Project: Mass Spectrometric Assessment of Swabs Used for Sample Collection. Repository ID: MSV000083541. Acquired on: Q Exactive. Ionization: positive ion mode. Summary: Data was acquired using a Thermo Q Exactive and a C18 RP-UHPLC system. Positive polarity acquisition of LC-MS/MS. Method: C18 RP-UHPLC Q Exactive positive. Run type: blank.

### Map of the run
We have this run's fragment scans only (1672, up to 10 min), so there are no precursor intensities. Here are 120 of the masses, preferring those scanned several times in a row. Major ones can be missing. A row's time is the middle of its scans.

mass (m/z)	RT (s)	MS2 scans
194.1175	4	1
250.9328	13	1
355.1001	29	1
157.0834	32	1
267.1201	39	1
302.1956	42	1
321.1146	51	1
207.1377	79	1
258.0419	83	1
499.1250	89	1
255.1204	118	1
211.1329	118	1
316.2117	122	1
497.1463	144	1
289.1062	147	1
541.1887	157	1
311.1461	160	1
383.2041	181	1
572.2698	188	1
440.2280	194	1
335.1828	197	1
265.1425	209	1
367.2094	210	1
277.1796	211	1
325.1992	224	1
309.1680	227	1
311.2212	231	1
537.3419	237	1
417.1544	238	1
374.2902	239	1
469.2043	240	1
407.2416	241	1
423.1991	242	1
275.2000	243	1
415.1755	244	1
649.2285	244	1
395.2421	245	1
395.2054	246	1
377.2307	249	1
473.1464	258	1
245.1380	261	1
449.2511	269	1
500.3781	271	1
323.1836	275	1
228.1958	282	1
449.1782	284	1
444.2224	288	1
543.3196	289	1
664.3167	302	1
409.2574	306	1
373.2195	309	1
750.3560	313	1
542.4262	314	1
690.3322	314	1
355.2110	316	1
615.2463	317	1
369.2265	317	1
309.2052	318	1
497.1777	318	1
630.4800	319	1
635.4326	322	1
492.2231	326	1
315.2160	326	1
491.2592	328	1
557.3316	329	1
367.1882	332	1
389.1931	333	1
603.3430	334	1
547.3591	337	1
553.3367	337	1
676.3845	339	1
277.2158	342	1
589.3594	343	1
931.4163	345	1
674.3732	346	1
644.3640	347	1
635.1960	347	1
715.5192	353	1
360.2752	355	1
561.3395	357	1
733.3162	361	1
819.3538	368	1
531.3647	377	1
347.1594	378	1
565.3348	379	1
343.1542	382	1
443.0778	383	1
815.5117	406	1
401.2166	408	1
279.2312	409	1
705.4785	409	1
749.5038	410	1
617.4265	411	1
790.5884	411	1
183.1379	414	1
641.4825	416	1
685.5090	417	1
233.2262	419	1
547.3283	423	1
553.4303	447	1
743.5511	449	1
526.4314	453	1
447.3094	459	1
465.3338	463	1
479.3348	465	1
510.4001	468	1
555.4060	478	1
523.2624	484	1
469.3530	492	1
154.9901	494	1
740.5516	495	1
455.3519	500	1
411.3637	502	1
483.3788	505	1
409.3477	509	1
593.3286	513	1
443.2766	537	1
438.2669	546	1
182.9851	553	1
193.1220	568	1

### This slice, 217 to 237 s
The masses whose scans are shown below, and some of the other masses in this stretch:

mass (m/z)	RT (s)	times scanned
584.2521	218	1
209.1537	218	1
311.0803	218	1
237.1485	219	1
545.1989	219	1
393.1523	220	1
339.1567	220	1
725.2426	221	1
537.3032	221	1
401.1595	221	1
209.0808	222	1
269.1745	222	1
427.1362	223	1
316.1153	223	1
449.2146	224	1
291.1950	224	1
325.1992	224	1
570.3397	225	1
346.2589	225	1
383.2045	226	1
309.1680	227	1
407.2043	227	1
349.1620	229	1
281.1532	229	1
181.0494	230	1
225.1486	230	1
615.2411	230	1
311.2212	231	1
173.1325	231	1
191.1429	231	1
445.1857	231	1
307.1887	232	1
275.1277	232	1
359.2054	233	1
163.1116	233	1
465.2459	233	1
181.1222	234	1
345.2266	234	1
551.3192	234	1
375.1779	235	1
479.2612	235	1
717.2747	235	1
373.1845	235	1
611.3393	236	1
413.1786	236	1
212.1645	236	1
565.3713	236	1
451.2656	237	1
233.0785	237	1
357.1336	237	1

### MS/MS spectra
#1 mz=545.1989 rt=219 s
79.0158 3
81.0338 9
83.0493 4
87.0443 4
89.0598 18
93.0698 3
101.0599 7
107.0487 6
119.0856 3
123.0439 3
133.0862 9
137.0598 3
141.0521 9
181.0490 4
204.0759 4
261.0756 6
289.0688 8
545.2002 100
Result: Ion C26H34NaO11+, likely [M+Na]+ of C26H34O11; structure open. Estimated probability 0.84.
Fragment ions: 545.2002 = C26H34NaO11+ precursor; 289.0688 = C13H14NaO6+; 261.0756 = C14H13O5+; 204.0759 = C10H13NaO3+•; 181.0490 = C9H9O4+; 141.0521 = C5H10NaO3+; 137.0598 = C8H9O2+; 133.0862 = C6H13O3+; 123.0439 = C7H7O2+; 119.0856 = C9H11+; 107.0487 = C7H7O+; 101.0599 = C5H9O2+; 93.0698 = C7H9+; 89.0598 = C4H9O2+; 87.0443 = C4H7O2+; 83.0493 = C5H7O+; 81.0338 = C5H5O+; 79.0158 = C3H4NaO+

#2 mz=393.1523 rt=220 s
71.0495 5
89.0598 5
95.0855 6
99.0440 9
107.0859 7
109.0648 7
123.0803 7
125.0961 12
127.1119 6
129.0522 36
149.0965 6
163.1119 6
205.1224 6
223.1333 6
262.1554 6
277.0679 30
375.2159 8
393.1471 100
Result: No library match. Candidate ion formulas, none certain: C18H26NaO8+, score 0.13. Low-mass fragments fit 163.1119 C11H15O+, 149.0965 C10H13O+, 127.1119 C8H15O+, 125.0961 C8H13O+, 123.0803 C8H11O+, 109.0648 C7H9O+, 107.0859 C8H11+, 99.0440 C5H7O2+, 95.0855 C7H11+, 89.0598 C4H9O2+, 71.0495 C4H7O+.

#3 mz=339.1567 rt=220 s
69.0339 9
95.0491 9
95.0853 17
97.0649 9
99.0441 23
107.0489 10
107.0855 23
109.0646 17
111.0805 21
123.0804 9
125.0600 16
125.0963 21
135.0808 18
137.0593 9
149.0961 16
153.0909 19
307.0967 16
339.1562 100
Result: Ion formula probably C19H24NaO4+. This scan alone may not settle the call. Estimated probability 0.85.
Fragment ions: 339.1562 = C19H24NaO4+ precursor; 153.0909 = C9H13O2+; 149.0961 = C10H13O+; 137.0593 = C8H9O2+; 135.0808 = C9H11O+; 125.0963 = C8H13O+; 125.0600 = C7H9O2+; 123.0804 = C8H11O+; 111.0805 = C7H11O+; 109.0646 = C7H9O+; 107.0855 = C8H11+; 107.0489 = C7H7O+; 99.0441 = C5H7O2+; 97.0649 = C6H9O+; 95.0853 = C7H11+; 95.0491 = C6H7O+; 69.0339 = C4H5O+

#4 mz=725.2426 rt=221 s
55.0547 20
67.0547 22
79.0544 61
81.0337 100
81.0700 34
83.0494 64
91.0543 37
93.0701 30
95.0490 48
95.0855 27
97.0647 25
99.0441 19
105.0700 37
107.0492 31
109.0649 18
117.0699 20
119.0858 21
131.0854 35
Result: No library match. Candidate ion formulas, none certain: C37H41O15+, score 0.63. The first would be C37H40O15 as [M+H]+. Assuming C37H41O15+: fragments: 131.0854 C10H11+, 119.0858 C9H11+, 117.0699 C9H9+, 109.0649 C7H9O+, 107.0492 C7H7O+, 105.0700 C8H9+, 99.0441 C5H7O2+, 97.0647 C6H9O+, 95.0855 C7H11+, 95.0490 C6H7O+, 93.0701 C7H9+, 91.0543 C7H7+, 83.0494 C5H7O+, 81.0700 C6H9+, 81.0337 C5H5O+, 79.0544 C6H7+, 67.0547 C5H7+, 55.0547 C4H7+.

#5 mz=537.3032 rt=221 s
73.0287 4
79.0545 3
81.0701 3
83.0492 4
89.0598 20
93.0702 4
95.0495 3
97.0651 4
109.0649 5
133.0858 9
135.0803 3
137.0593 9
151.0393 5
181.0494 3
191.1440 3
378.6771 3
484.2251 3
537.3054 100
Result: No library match. Candidate ion formulas, none certain: C29H45O9+, score 0.20. Low-mass fragments fit 135.0803 C9H11O+, 133.0858 C6H13O3+, 109.0649 C7H9O+, 97.0651 C6H9O+, 95.0495 C6H7O+, 93.0702 C7H9+, 89.0598 C4H9O2+, 83.0492 C5H7O+, 81.0701 C6H9+, 79.0545 C6H7+, 73.0287 C3H5O2+. Possible markers: 133.0858 (polyethylene glycol unit), 89.0598 (polyethylene glycol unit).

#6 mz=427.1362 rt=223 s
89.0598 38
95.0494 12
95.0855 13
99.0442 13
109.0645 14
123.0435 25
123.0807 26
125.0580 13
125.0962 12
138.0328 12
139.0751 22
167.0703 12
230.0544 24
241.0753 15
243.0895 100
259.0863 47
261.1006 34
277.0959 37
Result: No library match. No confident formula. Low-mass fragments fit 125.0962 C8H13O+, 123.0807 C8H11O+, 99.0442 C5H7O2+, 95.0855 C7H11+, 95.0494 C6H7O+, 89.0598 C4H9O2+. Possible markers: 89.0598 (polyethylene glycol unit).

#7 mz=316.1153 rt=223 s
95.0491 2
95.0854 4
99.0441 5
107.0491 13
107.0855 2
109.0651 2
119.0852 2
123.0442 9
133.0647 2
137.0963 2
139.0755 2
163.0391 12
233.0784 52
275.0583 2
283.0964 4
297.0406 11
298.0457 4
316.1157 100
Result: Ion formula probably C15H19NNaO5+. Another ion of the same compound would help confirm this. Estimated probability 0.88.
Fragment ions: 316.1157 = C15H19NNaO5+ precursor; 233.0784 = C11H14NaO4+ loss of C4H5NO; 163.0391 = C9H7O3+; 133.0647 = C9H9O+; 123.0442 = C7H7O2+; 119.0852 = C9H11+; 109.0651 = C7H9O+; 107.0855 = C8H11+; 107.0491 = C7H7O+; 99.0441 = C5H7O2+; 95.0854 = C7H11+

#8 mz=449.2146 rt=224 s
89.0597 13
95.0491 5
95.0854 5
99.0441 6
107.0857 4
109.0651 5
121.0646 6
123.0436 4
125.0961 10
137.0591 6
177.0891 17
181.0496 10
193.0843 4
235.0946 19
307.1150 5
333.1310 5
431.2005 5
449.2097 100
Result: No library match. Candidate ion formulas, none certain: C22H34NaO8+, score 0.51. The first would be C22H34O8 as [M+Na]+. Assuming C22H34NaO8+: fragment formulas: 333.1310 C16H22NaO6+, 307.1150 C14H20NaO6+, 235.0946 C11H16NaO4+, 193.0843 C9H14NaO3+, 181.0496 C9H9O4+, 177.0891 C9H14NaO2+, 137.0591 C8H9O2+, 125.0961 C8H13O+, 123.0436 C7H7O2+, 121.0646 C8H9O+, 109.0651 C7H9O+, 107.0857 C8H11+, 99.0441 C5H7O2+, 95.0854 C7H11+, 95.0491 C6H7O+, 89.0597 C4H9O2+.

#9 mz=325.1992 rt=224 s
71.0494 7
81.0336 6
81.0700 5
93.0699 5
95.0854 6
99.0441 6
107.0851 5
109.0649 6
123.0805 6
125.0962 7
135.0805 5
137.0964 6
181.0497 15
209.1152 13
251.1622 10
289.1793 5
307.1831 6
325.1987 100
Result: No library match. No confident formula. Mass differences fit 2 H2O to 289.1793. Low-mass fragments fit 135.0805 C9H11O+, 125.0962 C8H13O+, 123.0805 C8H11O+, 109.0649 C7H9O+, 107.0851 C8H11+, 99.0441 C5H7O2+, 95.0854 C7H11+, 93.0699 C7H9+, 81.0700 C6H9+, 81.0336 C5H5O+, 71.0494 C4H7O+.

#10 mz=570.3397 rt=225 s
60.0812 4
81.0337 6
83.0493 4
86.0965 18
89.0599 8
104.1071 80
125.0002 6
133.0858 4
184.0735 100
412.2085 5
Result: A weak lead: LPC 18:1;O3, C26H52NO10P, [M+H]+. Estimated probability 0.94.
Fragment ions: 412.2085 = C17H35NO8P+; 184.0735 = C5H15NO4P+; 125.0002 = C2H6O4P+; 104.1071 = C5H14NO+; 89.0599 = C4H9O2+; 86.0965 = C5H12N+; 81.0337 = C5H5O+; 60.0812 = C3H10N+

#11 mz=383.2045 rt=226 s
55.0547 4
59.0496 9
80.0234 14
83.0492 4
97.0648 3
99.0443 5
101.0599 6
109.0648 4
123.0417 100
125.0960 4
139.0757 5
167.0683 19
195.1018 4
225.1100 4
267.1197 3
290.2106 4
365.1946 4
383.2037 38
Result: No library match. Candidate ion formulas, none certain: C18H32NaO7+, score 0.21. Low-mass fragments fit 139.0757 C8H11O2+, 101.0599 C5H9O2+, 59.0496 C3H7O+.

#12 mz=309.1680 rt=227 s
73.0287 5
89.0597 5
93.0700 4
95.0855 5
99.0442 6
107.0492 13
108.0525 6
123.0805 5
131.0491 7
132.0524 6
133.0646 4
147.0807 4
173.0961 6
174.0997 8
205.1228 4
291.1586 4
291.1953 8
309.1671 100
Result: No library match. No confident formula. Mass differences fit H2O to 291.1586. Low-mass fragments fit 123.0805 C8H11O+, 107.0492 C7H7O+, 99.0442 C5H7O2+, 95.0855 C7H11+, 93.0700 C7H9+, 89.0597 C4H9O2+, 73.0287 C3H5O2+. Possible markers: 89.0597 (polyethylene glycol unit).

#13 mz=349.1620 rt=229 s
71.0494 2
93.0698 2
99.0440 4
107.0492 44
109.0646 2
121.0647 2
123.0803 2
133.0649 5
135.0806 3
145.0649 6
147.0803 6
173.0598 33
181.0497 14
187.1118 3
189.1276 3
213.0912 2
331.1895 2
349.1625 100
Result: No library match. Candidate ion formulas, none certain: C17H26NaO6+, score 0.17. Low-mass fragments fit 135.0806 C9H11O+, 121.0647 C8H9O+, 109.0646 C7H9O+, 107.0492 C7H7O+, 99.0440 C5H7O2+.

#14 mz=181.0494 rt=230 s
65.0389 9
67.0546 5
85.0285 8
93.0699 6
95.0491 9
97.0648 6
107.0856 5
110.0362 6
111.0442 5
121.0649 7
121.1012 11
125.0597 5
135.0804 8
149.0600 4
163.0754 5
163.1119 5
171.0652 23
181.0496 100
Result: [M+H-H2O]+ of C9H10O5; best candidate, uncertain: Syringic acid, COc1cc(C(=O)O)cc(OC)c1O. Estimated probability 0.56.
Candidates for C9H10O5 [M+H-H2O]+, with the chance of each: Syringic acid, COc1cc(C(=O)O)cc(OC)c1O: 0.56; 3-Hydroxy-4,5-dimethoxybenzoic acid, COc1cc(C(=O)O)cc(O)c1OC: 0.05; none of these: 0.39
Fragment ions: 181.0496 = C9H9O4+ precursor; 125.0597 = C7H9O2+ loss of C2O2; 111.0442 = C6H7O2+ loss of C3H2O2; 110.0362 = C6H6O2+•; 97.0648 = C6H9O+ loss of C3O3; 95.0491 = C6H7O+ loss of C3H2O3; 93.0699 = C7H9+ loss of C2O4; 85.0285 = C4H5O2+ loss of C5H4O2; 67.0546 = C5H7+; 65.0389 = C5H5+

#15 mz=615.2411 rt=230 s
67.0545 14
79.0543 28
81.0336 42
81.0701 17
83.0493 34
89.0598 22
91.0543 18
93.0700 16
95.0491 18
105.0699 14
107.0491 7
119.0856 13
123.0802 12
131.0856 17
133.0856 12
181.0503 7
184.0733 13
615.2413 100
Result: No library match. Candidate ion formulas, none certain: C25H44O15P+, score 0.33; C32H39O12+, score 0.25; C30H40NaO12+, score 0.08. Low-mass fragments fit 131.0856 C10H11+, 119.0856 C9H11+, 107.0491 C7H7O+, 105.0699 C8H9+, 95.0491 C6H7O+, 93.0700 C7H9+, 91.0543 C7H7+, 89.0598 C4H9O2+, 83.0493 C5H7O+, 81.0701 C6H9+, 81.0336 C5H5O+, 79.0543 C6H7+, 67.0545 C5H7+. Possible markers: 91.0543 (benzyl or tropylium), 89.0598 (polyethylene glycol unit).

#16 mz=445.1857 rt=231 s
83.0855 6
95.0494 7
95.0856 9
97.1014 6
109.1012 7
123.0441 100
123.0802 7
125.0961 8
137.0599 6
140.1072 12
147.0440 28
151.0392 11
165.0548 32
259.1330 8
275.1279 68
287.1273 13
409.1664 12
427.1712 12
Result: Ion C24H29O8+, likely [M+H]+ of C24H28O8; structure open. Estimated probability 0.87.
Fragment ions: 409.1664 = C24H25O6+ loss of 2 H2O; 287.1273 = C17H19O4+; 275.1279 = C16H19O4+; 259.1330 = C16H19O3+; 165.0548 = C9H9O3+; 151.0392 = C8H7O3+; 147.0440 = C9H7O2+; 137.0599 = C8H9O2+; 125.0961 = C8H13O+; 123.0802 = C8H11O+; 123.0441 = C7H7O2+; 109.1012 = C8H13+; 97.1014 = C7H13+; 95.0856 = C7H11+; 95.0494 = C6H7O+; 83.0855 = C6H11+

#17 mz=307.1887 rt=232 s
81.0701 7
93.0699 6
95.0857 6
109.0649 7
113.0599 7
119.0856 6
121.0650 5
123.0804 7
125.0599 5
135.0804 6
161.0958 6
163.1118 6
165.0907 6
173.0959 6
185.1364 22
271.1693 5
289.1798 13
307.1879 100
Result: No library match. No confident formula. Mass differences fit H2O to 289.1798. Low-mass fragments fit 163.1118 C11H15O+, 135.0804 C9H11O+, 125.0599 C7H9O2+, 123.0804 C8H11O+, 121.0650 C8H9O+, 119.0856 C9H11+, 113.0599 C6H9O2+, 109.0649 C7H9O+, 95.0857 C7H11+, 93.0699 C7H9+, 81.0701 C6H9+.

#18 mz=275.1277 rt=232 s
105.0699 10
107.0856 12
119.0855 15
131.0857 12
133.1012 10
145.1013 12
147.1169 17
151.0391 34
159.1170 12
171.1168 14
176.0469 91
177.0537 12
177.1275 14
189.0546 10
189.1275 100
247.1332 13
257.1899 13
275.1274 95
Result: The ion is C16H19O4+. Estimated probability 0.99.
Fragment ions: 275.1274 = C16H19O4+ precursor; 247.1332 = C15H19O3+ loss of CO; 189.1275 = C13H17O+ loss of C3H2O3; 189.0546 = C11H9O3+ loss of C5H10O; 177.1275 = C12H17O+ loss of C4H2O3; 177.0537 = C10H9O3+ loss of C6H10O; 176.0469 = C10H8O3+•; 171.1168 = C13H15+; 159.1170 = C12H15+; 151.0391 = C8H7O3+; 147.1169 = C11H15+; 145.1013 = C11H13+; 133.1012 = C10H13+; 131.0857 = C10H11+; 119.0855 = C9H11+; 107.0856 = C8H11+; 105.0699 = C8H9+

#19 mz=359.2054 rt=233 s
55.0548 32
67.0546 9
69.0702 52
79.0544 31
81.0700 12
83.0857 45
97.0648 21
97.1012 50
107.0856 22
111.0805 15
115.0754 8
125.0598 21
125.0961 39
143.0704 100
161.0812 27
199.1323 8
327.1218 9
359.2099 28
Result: Ion formula probably C18H31O7+. This scan alone may not settle the call. Estimated probability 0.75.
Fragment ions: 359.2099 = C18H31O7+ precursor; 199.1323 = C11H19O3+; 161.0812 = C7H13O4+; 143.0704 = C7H11O3+; 125.0961 = C8H13O+; 125.0598 = C7H9O2+; 115.0754 = C6H11O2+; 111.0805 = C7H11O+; 107.0856 = C8H11+; 97.1012 = C7H13+; 97.0648 = C6H9O+; 83.0857 = C6H11+; 81.0700 = C6H9+; 79.0544 = C6H7+; 69.0702 = C5H9+; 67.0546 = C5H7+; 55.0548 = C4H7+

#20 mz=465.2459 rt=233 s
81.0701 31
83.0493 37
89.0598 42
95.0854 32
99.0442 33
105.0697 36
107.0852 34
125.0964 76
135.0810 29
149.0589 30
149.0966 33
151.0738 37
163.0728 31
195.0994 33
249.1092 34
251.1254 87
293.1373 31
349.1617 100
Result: Ion formula probably C23H38NaO8+. Estimated probability 0.60.
Fragment ions: 349.1617 = C17H26NaO6+; 251.1254 = C12H20NaO4+; 249.1092 = C12H18NaO4+; 195.0994 = C9H16NaO3+; 163.0728 = C8H12NaO2+; 151.0738 = C7H12NaO2+; 149.0966 = C10H13O+; 149.0589 = C9H9O2+; 135.0810 = C9H11O+; 125.0964 = C8H13O+; 107.0852 = C8H11+; 105.0697 = C8H9+; 99.0442 = C5H7O2+; 95.0854 = C7H11+; 89.0598 = C4H9O2+; 83.0493 = C5H7O+; 81.0701 = C6H9+

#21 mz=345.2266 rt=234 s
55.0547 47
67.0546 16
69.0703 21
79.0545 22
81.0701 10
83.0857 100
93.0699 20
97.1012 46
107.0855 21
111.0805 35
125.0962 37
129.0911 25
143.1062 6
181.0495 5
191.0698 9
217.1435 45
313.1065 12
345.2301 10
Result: Ion formula probably C18H33O6+.
Fragment ions: 345.2301 = C18H33O6+ precursor; 217.1435 = C11H21O4+; 181.0495 = C9H9O4+; 143.1062 = C8H15O2+; 129.0911 = C7H13O2+; 125.0962 = C8H13O+; 111.0805 = C7H11O+; 107.0855 = C8H11+; 97.1012 = C7H13+; 93.0699 = C7H9+; 83.0857 = C6H11+; 81.0701 = C6H9+; 79.0545 = C6H7+; 69.0703 = C5H9+; 67.0546 = C5H7+; 55.0547 = C4H7+

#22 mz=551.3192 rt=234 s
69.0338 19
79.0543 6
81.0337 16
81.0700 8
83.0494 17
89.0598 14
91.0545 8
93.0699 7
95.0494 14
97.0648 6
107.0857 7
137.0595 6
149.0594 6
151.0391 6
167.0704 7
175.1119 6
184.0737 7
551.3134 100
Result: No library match. Candidate ion formulas, none certain: C30H47O9+, score 0.29. Low-mass fragments fit 107.0857 C8H11+, 97.0648 C6H9O+, 95.0494 C6H7O+, 93.0699 C7H9+, 91.0545 C7H7+, 89.0598 C4H9O2+, 83.0494 C5H7O+, 81.0700 C6H9+, 81.0337 C5H5O+, 79.0543 C6H7+, 69.0338 C4H5O+. Possible markers: 91.0545 (benzyl or tropylium), 89.0598 (polyethylene glycol unit).

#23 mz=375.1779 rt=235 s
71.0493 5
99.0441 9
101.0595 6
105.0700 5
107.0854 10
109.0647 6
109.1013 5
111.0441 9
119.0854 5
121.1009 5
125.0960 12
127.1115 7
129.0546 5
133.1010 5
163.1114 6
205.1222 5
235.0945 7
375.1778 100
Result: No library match. Candidate ion formulas, none certain: C19H28NaO6+, score 0.11. Low-mass fragments fit 133.1010 C10H13+, 129.0546 C6H9O3+, 127.1115 C8H15O+, 125.0960 C8H13O+, 121.1009 C9H13+, 119.0854 C9H11+, 111.0441 C6H7O2+, 109.1013 C8H13+, 109.0647 C7H9O+, 107.0854 C8H11+, 105.0700 C8H9+, 101.0595 C5H9O2+, 99.0441 C5H7O2+, 71.0493 C4H7O+.

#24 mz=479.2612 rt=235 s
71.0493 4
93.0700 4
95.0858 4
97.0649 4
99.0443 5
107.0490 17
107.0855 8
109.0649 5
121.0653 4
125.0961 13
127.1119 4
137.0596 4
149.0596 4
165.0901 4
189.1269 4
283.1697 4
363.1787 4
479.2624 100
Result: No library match. No confident formula. Low-mass fragments fit 127.1119 C8H15O+, 125.0961 C8H13O+, 121.0653 C8H9O+, 109.0649 C7H9O+, 107.0855 C8H11+, 107.0490 C7H7O+, 99.0443 C5H7O2+, 97.0649 C6H9O+, 95.0858 C7H11+, 93.0700 C7H9+, 71.0493 C4H7O+.

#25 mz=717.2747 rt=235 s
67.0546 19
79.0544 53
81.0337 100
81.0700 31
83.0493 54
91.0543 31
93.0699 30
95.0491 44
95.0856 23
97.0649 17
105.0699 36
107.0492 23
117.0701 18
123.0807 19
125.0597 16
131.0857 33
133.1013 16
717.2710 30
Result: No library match. Candidate ion formulas, none certain: C36H45O15+, score 0.71. The first would be C36H44O15 as [M+H]+. Assuming C36H45O15+: assigned product ions: 133.1013 C10H13+, 131.0857 C10H11+, 125.0597 C7H9O2+, 123.0807 C8H11O+, 117.0701 C9H9+, 107.0492 C7H7O+, 105.0699 C8H9+, 97.0649 C6H9O+, 95.0856 C7H11+, 95.0491 C6H7O+, 93.0699 C7H9+, 91.0543 C7H7+, 83.0493 C5H7O+, 81.0700 C6H9+, 81.0337 C5H5O+, 79.0544 C6H7+, 67.0546 C5H7+.

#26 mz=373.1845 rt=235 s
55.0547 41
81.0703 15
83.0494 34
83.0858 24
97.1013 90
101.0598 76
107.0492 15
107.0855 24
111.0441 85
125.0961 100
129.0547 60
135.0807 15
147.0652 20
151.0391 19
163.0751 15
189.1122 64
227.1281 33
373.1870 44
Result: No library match. Candidate ion formulas, none certain: C18H29O8+, score 0.81. Assuming C18H29O8+: peaks explained: 227.1281 C12H19O4+, 189.1122 C9H17O4+, 163.0751 C10H11O2+, 151.0391 C8H7O3+, 147.0652 C6H11O4+, 135.0807 C9H11O+, 129.0547 C6H9O3+, 125.0961 C8H13O+, 111.0441 C6H7O2+, 107.0855 C8H11+, 107.0492 C7H7O+, 101.0598 C5H9O2+, 97.1013 C7H13+, 83.0858 C6H11+, 83.0494 C5H7O+, 81.0703 C6H9+, 55.0547 C4H7+. Mass differences fit C6H10O4 to 227.1281.

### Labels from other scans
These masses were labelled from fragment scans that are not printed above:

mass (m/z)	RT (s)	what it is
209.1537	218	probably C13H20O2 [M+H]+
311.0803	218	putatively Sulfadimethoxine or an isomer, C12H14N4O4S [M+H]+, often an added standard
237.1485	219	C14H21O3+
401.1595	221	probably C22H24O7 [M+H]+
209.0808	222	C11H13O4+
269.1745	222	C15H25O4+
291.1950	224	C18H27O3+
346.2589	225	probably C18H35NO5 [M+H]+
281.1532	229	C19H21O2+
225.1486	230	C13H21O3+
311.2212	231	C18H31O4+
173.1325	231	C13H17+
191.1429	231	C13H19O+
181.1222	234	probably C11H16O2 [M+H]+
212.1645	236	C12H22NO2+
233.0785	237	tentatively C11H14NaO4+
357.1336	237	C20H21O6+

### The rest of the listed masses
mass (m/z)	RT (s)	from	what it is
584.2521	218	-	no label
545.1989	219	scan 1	probably C26H34O11 [M+Na]+
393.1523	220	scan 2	no label
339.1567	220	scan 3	tentatively C19H24NaO4+
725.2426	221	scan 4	no label
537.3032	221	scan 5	no label
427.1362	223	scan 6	no label
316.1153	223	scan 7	tentatively C15H19NNaO5+
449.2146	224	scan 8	no label
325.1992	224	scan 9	no label
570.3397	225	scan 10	tentatively LPC 18:1;O3, C26H52NO10P [M+H]+
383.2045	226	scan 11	no label
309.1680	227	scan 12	no label
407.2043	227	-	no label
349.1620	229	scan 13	no label
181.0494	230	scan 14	tentatively Syringic acid, C9H10O5 [M+H-H2O]+
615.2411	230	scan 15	no label
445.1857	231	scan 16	probably C24H28O8 [M+H]+
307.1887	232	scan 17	no label
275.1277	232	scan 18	C16H19O4+
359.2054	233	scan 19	tentatively C18H31O7+
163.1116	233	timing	probably [M+H-H2O]+ of the molecule that gives 181.1222 (C11H16O2)
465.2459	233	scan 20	tentatively C23H38NaO8+
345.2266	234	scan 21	tentatively C18H33O6+
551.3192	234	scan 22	no label
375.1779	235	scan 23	no label
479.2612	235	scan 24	no label
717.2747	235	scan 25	no label
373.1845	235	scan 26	no label
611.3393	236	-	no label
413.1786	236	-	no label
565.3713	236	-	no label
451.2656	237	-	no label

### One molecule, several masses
- At 234 s, 2 masses probably come from one molecule, C11H16O2: 181.1222 [M+H]+ and 163.1116 [M+H-H2O]+.